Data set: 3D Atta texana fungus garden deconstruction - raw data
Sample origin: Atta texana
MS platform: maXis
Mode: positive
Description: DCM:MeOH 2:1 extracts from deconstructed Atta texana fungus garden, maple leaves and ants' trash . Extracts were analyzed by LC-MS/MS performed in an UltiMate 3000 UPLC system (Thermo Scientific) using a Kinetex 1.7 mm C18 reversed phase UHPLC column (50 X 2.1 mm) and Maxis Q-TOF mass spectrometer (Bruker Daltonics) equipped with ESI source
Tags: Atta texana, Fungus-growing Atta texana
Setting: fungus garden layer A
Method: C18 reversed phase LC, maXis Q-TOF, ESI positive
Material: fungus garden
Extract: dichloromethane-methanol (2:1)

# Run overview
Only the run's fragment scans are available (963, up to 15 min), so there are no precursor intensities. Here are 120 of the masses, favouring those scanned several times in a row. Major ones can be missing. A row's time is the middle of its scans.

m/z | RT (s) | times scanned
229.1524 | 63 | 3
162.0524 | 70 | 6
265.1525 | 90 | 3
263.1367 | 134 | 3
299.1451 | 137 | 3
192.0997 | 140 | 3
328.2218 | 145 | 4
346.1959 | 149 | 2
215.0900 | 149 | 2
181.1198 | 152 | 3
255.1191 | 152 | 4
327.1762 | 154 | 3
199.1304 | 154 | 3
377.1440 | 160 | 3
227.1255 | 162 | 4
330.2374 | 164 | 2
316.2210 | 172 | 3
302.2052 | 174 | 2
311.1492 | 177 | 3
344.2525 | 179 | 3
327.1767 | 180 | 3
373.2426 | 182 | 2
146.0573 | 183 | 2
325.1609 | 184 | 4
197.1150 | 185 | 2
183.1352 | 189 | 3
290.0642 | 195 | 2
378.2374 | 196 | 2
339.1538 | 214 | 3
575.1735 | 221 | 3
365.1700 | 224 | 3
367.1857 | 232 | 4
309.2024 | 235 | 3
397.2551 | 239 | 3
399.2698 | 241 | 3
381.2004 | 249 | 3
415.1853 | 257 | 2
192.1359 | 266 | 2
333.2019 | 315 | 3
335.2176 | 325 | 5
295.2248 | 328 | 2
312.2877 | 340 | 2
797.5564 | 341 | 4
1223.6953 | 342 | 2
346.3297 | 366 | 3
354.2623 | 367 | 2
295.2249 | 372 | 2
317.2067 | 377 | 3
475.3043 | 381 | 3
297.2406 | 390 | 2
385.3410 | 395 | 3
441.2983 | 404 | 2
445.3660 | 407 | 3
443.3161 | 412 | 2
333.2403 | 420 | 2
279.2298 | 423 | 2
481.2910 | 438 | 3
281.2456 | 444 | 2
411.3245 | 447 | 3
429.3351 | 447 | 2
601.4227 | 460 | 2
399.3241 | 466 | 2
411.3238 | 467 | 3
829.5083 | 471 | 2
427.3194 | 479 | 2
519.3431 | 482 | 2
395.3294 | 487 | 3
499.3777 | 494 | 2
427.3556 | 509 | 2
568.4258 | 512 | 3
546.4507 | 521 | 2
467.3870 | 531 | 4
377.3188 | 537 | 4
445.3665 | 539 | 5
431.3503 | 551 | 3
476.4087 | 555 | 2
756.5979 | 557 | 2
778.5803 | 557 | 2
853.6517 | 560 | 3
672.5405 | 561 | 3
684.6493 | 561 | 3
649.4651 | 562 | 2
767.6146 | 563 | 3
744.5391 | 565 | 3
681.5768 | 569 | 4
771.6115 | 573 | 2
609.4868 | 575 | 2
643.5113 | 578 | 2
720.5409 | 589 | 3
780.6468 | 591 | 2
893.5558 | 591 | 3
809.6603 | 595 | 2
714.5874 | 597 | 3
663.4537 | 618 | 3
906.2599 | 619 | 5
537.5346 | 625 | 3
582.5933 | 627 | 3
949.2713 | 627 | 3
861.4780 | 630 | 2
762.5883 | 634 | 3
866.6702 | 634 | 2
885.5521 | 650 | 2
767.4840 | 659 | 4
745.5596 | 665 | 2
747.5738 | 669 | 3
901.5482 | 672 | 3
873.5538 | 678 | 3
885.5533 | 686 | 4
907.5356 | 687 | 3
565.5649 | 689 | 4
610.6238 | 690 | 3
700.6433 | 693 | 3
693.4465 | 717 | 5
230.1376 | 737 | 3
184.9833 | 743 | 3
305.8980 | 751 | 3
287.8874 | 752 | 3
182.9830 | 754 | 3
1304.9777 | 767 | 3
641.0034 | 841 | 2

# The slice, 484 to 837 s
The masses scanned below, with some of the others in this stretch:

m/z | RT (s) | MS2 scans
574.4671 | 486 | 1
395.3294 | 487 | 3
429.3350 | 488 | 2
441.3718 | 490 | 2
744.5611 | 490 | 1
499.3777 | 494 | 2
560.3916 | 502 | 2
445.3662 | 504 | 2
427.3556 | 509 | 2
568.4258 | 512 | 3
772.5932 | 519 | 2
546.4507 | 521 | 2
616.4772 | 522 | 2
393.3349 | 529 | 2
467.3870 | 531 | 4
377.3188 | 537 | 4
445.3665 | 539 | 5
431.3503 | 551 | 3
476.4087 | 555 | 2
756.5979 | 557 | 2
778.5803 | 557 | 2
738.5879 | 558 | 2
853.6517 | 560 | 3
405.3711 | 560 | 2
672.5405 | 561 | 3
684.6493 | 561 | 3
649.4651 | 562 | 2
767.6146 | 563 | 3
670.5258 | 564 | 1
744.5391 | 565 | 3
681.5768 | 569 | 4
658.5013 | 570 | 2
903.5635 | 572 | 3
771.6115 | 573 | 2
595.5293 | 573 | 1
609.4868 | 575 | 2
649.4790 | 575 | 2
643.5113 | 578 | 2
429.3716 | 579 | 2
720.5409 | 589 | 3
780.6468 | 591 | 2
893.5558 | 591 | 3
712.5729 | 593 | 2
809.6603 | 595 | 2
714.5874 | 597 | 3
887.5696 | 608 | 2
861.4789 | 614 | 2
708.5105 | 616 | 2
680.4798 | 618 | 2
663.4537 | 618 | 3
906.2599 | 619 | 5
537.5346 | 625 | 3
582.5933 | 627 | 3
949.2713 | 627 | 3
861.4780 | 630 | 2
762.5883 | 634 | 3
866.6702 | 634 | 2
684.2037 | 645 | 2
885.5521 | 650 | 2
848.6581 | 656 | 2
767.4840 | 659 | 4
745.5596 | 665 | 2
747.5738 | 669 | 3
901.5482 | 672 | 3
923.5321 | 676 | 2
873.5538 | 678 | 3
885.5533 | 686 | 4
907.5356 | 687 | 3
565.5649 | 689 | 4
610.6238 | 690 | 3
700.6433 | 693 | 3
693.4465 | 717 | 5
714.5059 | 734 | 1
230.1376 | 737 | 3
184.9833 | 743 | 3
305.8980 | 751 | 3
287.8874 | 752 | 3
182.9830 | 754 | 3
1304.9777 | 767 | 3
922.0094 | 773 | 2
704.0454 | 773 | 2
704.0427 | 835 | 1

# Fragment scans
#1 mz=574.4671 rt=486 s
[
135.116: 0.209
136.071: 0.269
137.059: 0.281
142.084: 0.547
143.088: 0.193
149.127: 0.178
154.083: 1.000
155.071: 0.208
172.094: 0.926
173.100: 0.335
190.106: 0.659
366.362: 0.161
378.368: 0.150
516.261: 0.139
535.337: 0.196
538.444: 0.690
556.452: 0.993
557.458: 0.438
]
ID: Small ions: 135.116 C10H15+.

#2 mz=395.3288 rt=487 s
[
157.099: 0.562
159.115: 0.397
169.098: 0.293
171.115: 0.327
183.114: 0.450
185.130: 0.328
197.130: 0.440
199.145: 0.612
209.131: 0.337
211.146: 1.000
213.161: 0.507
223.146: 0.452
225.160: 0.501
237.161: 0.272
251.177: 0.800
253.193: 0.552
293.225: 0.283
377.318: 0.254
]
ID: Mass differences fit H2O to 377.318. Best ion formula, uncertain: C28H43O+. This ion alone may not settle the call. Much of the strong signal is not assigned to this ion.

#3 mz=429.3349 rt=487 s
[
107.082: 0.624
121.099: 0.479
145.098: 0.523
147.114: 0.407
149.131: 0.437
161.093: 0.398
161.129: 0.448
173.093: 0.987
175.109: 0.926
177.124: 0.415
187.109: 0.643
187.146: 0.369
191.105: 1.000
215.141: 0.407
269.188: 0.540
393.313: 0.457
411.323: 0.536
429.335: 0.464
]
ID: Mass differences fit 2 H2O to 393.313. Ion formula C28H45O3+; adduct and structure open. This scan alone may not settle the call. Much of the strong signal is not assigned to this ion.

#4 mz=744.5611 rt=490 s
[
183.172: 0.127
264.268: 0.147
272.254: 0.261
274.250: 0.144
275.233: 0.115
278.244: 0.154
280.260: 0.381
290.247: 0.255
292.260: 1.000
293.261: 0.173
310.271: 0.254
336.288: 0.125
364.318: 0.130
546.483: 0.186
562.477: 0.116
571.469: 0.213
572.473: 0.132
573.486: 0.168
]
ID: Fragments: 336.288 C21H38NO2+, 290.247 C19H32NO+, 264.268 C18H34N+. Ion formula C41H78NO10+; adduct and structure open. Much of the strong signal is not assigned to this ion.

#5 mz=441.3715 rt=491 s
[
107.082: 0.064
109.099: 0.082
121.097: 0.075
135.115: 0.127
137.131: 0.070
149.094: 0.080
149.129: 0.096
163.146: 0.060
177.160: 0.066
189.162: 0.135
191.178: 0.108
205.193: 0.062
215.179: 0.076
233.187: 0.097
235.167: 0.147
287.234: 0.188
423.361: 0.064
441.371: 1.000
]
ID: Mass differences fit H2O to 423.361. Ion formula C30H49O2+; adduct and structure open. This scan alone may not settle the call.

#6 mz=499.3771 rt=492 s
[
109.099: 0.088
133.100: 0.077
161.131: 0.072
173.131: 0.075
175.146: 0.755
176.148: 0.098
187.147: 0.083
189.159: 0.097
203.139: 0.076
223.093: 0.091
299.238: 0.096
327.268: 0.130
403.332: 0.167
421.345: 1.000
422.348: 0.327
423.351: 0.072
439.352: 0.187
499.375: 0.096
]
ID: Ion formula C32H51O4+; adduct and structure open. This scan alone may not settle the call.

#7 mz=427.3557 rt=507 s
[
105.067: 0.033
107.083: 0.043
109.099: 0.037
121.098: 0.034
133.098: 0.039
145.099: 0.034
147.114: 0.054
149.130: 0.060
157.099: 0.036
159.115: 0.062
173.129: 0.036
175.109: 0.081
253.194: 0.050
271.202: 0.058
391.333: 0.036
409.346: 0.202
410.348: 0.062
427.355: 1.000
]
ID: Mass differences fit H2O to 409.346. Ion formula C29H47O2+; adduct and structure open. This scan alone may not settle the call.

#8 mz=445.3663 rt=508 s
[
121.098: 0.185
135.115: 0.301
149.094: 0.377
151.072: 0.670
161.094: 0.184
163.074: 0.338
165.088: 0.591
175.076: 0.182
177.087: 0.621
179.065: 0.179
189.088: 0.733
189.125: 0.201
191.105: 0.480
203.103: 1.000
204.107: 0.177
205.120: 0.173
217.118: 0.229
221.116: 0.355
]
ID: Best ion formula, uncertain: C29H49O3+. This scan alone may not settle the call. Much of the strong signal is not assigned to this ion.

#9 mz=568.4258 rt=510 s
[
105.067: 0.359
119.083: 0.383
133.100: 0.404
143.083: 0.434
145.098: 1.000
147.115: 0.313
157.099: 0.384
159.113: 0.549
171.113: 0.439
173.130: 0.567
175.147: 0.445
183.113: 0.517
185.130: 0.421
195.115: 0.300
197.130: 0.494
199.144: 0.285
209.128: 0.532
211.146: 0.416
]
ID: Small ions: 159.113 C7H15N2O2+.

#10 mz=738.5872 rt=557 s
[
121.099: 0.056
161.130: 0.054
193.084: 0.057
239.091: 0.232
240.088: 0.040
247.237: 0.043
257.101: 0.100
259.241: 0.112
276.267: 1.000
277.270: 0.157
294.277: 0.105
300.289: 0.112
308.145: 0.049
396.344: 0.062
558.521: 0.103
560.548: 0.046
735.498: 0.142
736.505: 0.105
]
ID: Assigned ions: 276.267 C19H34N+, 239.091 C12H15O5+. C43H80NO8+; most likely C43H79NO8 as [M+H]+. No structure assigned. Class: Sphingolipids.

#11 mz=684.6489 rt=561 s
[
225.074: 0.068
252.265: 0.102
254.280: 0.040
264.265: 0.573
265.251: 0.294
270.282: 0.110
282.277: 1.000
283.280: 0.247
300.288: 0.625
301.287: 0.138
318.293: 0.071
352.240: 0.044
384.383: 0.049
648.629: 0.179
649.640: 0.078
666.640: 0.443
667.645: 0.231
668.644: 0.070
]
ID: Mass differences fit H2O to 666.640, 2 H2O to 648.629. Ion formula C42H86NO5+; adduct and structure open. This scan alone may not settle the call.

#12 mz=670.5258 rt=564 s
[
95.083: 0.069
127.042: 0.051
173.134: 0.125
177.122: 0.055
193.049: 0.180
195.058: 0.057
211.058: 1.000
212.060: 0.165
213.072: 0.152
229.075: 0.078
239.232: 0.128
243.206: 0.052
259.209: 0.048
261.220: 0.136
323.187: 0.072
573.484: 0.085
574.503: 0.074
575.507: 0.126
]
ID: Best ion formula, uncertain: C38H72NO8+. This scan alone may not settle the call. Much of the strong signal is not assigned to this ion.

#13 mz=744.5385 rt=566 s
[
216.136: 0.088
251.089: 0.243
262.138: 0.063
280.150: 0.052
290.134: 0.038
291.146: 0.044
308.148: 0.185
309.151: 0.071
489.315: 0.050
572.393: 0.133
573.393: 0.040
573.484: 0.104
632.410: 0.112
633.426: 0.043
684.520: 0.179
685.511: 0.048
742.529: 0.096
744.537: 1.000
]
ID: Mass differences fit C2H4O2 to 684.520.

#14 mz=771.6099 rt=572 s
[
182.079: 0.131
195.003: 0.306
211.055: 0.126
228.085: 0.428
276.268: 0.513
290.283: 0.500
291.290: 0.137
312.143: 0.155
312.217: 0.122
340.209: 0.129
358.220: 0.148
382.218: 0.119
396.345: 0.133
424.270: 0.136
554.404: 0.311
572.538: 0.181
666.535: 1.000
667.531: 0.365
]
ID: Not annotated.

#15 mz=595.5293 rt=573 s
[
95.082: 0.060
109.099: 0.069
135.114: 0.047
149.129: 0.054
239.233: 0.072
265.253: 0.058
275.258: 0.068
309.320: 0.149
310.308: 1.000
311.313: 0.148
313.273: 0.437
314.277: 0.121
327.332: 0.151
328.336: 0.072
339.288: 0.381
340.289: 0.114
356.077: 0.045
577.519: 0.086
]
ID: Ion formula C37H71O5+; adduct and structure open. Much of the strong signal is not assigned to this ion.

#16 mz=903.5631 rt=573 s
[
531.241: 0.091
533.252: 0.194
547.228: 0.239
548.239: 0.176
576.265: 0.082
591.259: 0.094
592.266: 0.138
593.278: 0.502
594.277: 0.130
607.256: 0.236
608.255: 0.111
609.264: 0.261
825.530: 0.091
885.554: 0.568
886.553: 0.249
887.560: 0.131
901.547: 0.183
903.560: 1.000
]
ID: Mass differences fit H2O to 885.554. Assigned product ions: 885.554 C55H73N4O6+, 607.256 C35H35N4O6+, 593.278 C35H37N4O5+. C55H75N4O7+; most likely C55H74N4O7 as [M+H]+. No structure assigned. Class: Tetrapyrroles and derivatives.

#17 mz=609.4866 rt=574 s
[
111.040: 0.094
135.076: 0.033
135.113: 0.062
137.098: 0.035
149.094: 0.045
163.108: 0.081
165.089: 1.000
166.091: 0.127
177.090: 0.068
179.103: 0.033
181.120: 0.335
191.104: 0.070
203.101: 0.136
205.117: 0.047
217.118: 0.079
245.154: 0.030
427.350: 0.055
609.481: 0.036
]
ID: Best ion formula, uncertain: C40H65O4+. This scan alone may not settle the call. Much of the strong signal is not assigned to this ion.

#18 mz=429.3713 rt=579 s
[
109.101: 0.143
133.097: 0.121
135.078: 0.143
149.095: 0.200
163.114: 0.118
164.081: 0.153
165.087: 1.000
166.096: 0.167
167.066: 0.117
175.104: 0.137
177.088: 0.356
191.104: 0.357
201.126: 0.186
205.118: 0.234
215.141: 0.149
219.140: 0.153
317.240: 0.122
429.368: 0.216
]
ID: Ion formula C29H49O2+; adduct and structure open. Much of the strong signal is not assigned to this ion.

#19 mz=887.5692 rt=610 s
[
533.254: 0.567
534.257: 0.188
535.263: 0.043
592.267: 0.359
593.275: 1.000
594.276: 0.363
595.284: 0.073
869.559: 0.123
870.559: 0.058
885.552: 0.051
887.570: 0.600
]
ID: Fragment formulas: 869.559 C55H73N4O5+, 593.275 C35H37N4O5+, 592.267 C37H38NO6+, 533.254 C33H33N4O3+. C55H75N4O6+; most likely C55H74N4O6 as [M+H]+. No structure assigned. Class: Tetrapyrroles and derivatives.

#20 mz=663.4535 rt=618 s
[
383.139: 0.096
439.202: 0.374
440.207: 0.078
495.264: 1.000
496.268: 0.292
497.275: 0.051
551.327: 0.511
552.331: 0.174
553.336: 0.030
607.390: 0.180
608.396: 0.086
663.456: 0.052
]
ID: Fragments: 551.327 C34H48O4P+, 495.264 C30H40O4P+. C42H63O4P, seen as [M+H]+. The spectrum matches Tris(2,4-di-tert-butylphenyl)phosphate, CC(C)(C)c1ccc(OP(=O)(Oc2ccc(C(C)(C)C)cc2C(C)(C)C)Oc2ccc(C(C)(C)C)cc2C(C)(C)C)c(C(C)(C)C)c1 (MSI level 2).

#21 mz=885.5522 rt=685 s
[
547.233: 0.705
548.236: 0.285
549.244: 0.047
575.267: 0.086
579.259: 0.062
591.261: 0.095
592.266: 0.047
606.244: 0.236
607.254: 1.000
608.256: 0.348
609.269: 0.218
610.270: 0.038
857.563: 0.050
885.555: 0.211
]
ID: Fragment formulas: 609.269 C35H37N4O6+, 607.254 C35H35N4O6+, 591.261 C35H35N4O5+, 547.233 C33H31N4O4+. C55H73N4O6+; most likely C55H72N4O6 as [M+H]+. No structure assigned. Class: Tetrapyrroles and derivatives.

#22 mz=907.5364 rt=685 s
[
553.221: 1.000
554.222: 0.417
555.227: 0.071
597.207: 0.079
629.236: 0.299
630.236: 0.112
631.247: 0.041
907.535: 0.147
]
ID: Appears at about the same time as scan 21, and the two masses fit one molecule, C55H72N4O6, as [M+H]+ there and [M+Na]+ here. The ion is then C55H72N4NaO6+.
Candidates for C55H72N4O6 [M+Na]+, with the chance of each:
  Pheophytin-b, C=Cc1c(C)c2cc3nc(c4c5[nH]c(cc6nc(cc1[nH]2)C(C=O)=C6CC)c(C)c5C(=O)C4C(=O)OC)C(CCC(=O)OCC=C(C)CCCC(C)CCCC(C)CCCC(C)C)C3C 0.13
  not listed 0.87

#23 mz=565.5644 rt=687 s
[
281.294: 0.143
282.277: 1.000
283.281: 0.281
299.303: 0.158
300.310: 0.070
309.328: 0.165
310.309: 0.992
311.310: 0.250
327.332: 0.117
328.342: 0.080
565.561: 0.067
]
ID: Ion formula C36H73N2O2+; adduct and structure open. This scan alone may not settle the call.

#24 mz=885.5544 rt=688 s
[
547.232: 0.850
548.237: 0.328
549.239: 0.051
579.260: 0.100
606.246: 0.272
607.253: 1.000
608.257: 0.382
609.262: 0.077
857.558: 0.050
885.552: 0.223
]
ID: Assigned product ions: 607.253 C35H35N4O6+, 547.232 C33H31N4O4+. C55H73N4O6+; most likely C55H72N4O6 as [M+H]+. No structure assigned. Class: Tetrapyrroles and derivatives.

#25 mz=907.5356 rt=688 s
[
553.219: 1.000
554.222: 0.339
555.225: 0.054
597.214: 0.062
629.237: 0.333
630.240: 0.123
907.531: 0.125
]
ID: Comes out with scan 21, and the two masses fit one molecule, C55H72N4O6, as [M+H]+ there and [M+Na]+ here. That would make the ion C55H72N4NaO6+.
Candidates for C55H72N4O6 [M+Na]+, with the chance of each:
  Pheophytin-b, C=Cc1c(C)c2cc3nc(c4c5[nH]c(cc6nc(cc1[nH]2)C(C=O)=C6CC)c(C)c5C(=O)C4C(=O)OC)C(CCC(=O)OCC=C(C)CCCC(C)CCCC(C)CCCC(C)C)C3C 0.13
  not listed 0.87

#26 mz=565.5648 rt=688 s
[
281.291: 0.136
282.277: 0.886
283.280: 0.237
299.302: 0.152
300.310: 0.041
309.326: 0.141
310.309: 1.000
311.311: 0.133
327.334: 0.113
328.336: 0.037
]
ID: Ion formula C36H73N2O2+; adduct and structure open. This scan alone may not settle the call.

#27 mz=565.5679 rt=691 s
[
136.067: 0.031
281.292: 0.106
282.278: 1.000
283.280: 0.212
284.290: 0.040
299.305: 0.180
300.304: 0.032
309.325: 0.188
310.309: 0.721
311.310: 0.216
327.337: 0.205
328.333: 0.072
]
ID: Peaks explained: 327.337 C20H43N2O+, 310.309 C20H40NO+, 309.325 C20H41N2+, 282.278 C18H36NO+. Likely N-[2-(hexadecanoylamino)ethyl]octadecanamide, CCCCCCCCCCCCCCCCCC(=O)NCCNC(=O)CCCCCCCCCCCCCCC or a close isomer (C36H72N2O2, [M+H]+). Class: Fatty Acyls.

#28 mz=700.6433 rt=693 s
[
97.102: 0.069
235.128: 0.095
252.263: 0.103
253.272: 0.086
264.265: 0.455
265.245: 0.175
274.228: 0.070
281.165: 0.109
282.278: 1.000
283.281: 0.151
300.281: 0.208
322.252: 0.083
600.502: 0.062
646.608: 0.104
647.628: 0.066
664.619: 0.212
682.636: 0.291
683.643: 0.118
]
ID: Tentatively the lipid Cer 42:0;O5 (C42H85NO6, [M+H]+).

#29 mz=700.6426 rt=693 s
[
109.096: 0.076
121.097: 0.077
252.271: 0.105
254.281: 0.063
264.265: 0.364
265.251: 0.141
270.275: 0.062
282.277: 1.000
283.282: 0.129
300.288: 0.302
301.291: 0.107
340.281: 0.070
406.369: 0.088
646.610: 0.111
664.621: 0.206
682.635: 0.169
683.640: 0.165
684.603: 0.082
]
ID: Mass differences fit H2O to 682.635, 2 H2O to 664.621, 3 H2O to 646.610. Ion formula C42H86NO6+; adduct and structure open. This scan alone may not settle the call.

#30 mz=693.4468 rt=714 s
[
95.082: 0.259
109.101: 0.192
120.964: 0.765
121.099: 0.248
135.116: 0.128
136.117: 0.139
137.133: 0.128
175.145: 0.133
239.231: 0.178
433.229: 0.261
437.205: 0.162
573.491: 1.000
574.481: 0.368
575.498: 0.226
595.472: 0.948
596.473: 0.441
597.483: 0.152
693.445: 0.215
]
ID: Mass differences fit H3PO4 to 595.472. Assigned product ions: 597.483 C37H66NaO4+, 595.472 C37H64NaO4+, 437.205 C21H35NaO6P+, 109.101 C8H13+. Ion formula C37H67NaO8P+; adduct and structure open.

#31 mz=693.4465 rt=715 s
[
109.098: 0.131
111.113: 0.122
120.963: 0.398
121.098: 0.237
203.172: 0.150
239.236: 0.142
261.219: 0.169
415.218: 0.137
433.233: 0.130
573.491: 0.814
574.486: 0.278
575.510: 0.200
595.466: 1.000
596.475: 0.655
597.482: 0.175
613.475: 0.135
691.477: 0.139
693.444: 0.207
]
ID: C37H67NaO8P+; most likely C37H67O8P as [M+Na]+. No structure assigned. This scan alone may not settle the call.

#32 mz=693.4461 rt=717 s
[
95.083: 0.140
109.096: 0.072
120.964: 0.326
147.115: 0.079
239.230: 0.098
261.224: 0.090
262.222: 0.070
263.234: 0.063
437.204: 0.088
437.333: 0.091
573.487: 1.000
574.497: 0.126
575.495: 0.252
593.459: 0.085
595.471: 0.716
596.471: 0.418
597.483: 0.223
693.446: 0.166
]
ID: Mass differences fit H3PO4 to 595.471. Likely the lipid PA 34:3 (C37H67O8P, [M+Na]+). This scan alone may not settle the call.

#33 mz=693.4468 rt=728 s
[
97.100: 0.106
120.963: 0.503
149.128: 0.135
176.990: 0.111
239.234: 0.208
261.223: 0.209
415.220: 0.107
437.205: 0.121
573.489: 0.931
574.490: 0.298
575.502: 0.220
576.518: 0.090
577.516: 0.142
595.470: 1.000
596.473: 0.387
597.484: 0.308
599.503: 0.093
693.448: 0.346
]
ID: Mass differences fit H3PO4 to 595.470. Ion formula C37H67NaO8P+; adduct and structure open. This scan alone may not settle the call.

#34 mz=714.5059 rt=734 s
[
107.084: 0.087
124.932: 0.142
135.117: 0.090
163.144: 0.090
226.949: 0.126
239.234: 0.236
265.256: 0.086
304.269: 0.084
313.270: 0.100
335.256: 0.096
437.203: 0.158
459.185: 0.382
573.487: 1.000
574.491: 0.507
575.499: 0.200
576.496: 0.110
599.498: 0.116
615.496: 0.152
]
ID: Assigned product ions: 615.496 C39H67O5+, 573.487 C37H65O4+. phosphatidylethanolamine; PE 34:3; C39H72NO8P; [M+H]+.

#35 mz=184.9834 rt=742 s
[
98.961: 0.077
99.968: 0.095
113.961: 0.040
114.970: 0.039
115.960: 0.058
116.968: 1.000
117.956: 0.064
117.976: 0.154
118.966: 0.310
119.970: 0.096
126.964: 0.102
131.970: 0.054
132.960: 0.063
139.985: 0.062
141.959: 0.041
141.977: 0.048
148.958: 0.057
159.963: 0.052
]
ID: Reads as inorganic or metal-containing ion.

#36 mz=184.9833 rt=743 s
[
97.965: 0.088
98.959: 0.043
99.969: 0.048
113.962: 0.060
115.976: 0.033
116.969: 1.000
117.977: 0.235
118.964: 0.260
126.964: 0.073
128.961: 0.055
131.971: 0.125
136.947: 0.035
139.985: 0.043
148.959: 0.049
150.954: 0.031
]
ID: Reads as inorganic or metal-containing ion.

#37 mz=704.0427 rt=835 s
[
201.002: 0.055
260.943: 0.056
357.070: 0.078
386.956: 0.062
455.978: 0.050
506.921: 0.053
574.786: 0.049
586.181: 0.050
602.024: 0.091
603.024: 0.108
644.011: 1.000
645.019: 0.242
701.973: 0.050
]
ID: C19H22ClF3N3O20+ fits the precursor's mass; [M+H]+ of C19H21ClF3N3O20. Structure not assigned.

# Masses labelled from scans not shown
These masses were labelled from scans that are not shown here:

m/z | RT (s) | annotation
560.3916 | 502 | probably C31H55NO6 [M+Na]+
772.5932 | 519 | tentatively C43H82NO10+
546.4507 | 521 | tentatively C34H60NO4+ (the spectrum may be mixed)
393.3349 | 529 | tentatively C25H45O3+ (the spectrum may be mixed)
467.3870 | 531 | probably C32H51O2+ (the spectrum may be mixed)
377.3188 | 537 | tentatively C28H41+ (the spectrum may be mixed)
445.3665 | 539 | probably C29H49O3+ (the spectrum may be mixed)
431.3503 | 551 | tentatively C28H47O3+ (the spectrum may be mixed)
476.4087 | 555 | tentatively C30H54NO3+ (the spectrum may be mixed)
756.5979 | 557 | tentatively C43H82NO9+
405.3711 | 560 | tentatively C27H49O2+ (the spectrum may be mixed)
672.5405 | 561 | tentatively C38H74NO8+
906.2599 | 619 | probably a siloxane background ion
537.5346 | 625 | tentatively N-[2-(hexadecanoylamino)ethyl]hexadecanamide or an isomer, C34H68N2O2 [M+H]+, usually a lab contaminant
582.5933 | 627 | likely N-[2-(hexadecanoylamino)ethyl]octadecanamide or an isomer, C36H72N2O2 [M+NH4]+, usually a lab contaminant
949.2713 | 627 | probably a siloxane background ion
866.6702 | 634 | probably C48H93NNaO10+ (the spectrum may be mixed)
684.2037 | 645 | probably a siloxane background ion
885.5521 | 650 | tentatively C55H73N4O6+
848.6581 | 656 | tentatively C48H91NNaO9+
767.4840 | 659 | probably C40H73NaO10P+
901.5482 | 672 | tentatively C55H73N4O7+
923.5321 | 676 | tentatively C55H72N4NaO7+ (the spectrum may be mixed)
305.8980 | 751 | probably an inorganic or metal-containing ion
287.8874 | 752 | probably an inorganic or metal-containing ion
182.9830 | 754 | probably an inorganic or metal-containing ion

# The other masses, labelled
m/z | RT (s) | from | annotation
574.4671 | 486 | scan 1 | unassigned
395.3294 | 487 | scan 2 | tentatively C28H43O+ (the spectrum may be mixed)
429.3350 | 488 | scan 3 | probably C28H45O3+ (the spectrum may be mixed)
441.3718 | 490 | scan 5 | probably C30H49O2+
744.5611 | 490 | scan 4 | probably C41H78NO10+ (the spectrum may be mixed)
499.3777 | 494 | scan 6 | probably C32H51O4+
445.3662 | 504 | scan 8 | tentatively C29H49O3+ (the spectrum may be mixed)
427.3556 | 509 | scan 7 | probably C29H47O2+
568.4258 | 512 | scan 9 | unassigned
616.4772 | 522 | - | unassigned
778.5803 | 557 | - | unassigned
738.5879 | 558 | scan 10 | probably C43H79NO8 [M+H]+
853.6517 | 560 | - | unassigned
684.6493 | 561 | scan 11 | probably C42H86NO5+
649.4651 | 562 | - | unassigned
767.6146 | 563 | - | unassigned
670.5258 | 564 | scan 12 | tentatively C38H72NO8+ (the spectrum may be mixed)
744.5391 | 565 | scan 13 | unassigned
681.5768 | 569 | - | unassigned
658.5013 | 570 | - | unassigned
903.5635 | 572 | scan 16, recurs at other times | probably C55H74N4O7 [M+H]+ (perhaps background, or a peak's tail)
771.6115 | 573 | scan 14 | unassigned
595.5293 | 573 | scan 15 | probably C37H71O5+ (the spectrum may be mixed)
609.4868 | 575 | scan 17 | tentatively C40H65O4+ (the spectrum may be mixed)
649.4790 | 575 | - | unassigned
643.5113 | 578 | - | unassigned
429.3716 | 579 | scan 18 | probably C29H49O2+ (the spectrum may be mixed)
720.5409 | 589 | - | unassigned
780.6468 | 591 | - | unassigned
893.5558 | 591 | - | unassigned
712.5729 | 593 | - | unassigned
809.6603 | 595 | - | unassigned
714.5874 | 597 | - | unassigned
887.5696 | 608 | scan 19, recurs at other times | probably C55H74N4O6 [M+H]+ (perhaps background, or a peak's tail)
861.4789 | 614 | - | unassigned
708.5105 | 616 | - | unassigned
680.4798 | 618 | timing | probably [M+NH4]+ of the molecule that gives 663.4537 (putatively Tris(2,4-di-tert-butylphenyl)phosphate), usually a lab contaminant
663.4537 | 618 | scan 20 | putatively Tris(2,4-di-tert-butylphenyl)phosphate, C42H63O4P [M+H]+, usually a lab contaminant
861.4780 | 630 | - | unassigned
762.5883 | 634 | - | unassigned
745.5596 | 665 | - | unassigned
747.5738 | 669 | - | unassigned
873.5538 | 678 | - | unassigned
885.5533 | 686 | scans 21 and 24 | probably C55H72N4O6 [M+H]+
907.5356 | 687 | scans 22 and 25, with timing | probably [M+Na]+ of the molecule that gives 885.5533 (C55H72N4O6)
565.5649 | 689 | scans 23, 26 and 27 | likely N-[2-(hexadecanoylamino)ethyl]octadecanamide or an isomer, C36H72N2O2 [M+H]+, usually a lab contaminant
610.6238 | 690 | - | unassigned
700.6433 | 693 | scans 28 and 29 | tentatively Cer 42:0;O5, C42H85NO6 [M+H]+
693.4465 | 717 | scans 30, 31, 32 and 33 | likely PA 34:3, C37H67O8P [M+Na]+
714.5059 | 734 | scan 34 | PE 34:3, C39H72NO8P [M+H]+
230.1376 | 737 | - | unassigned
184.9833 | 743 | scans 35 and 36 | probably an inorganic or metal-containing ion
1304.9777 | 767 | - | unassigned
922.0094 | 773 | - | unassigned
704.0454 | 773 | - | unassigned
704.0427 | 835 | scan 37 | probably C19H21ClF3N3O20 [M+H]+

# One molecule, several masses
- At 618 s, 2 masses probably come from one molecule, putatively Tris(2,4-di-tert-butylphenyl)phosphate (C42H63O4P), usually a lab contaminant: 663.4537 [M+H]+ and 680.4798 [M+NH4]+.
- At 686 s, 2 masses probably come from one molecule, C55H72N4O6: 885.5533 [M+H]+ and 907.5356 [M+Na]+.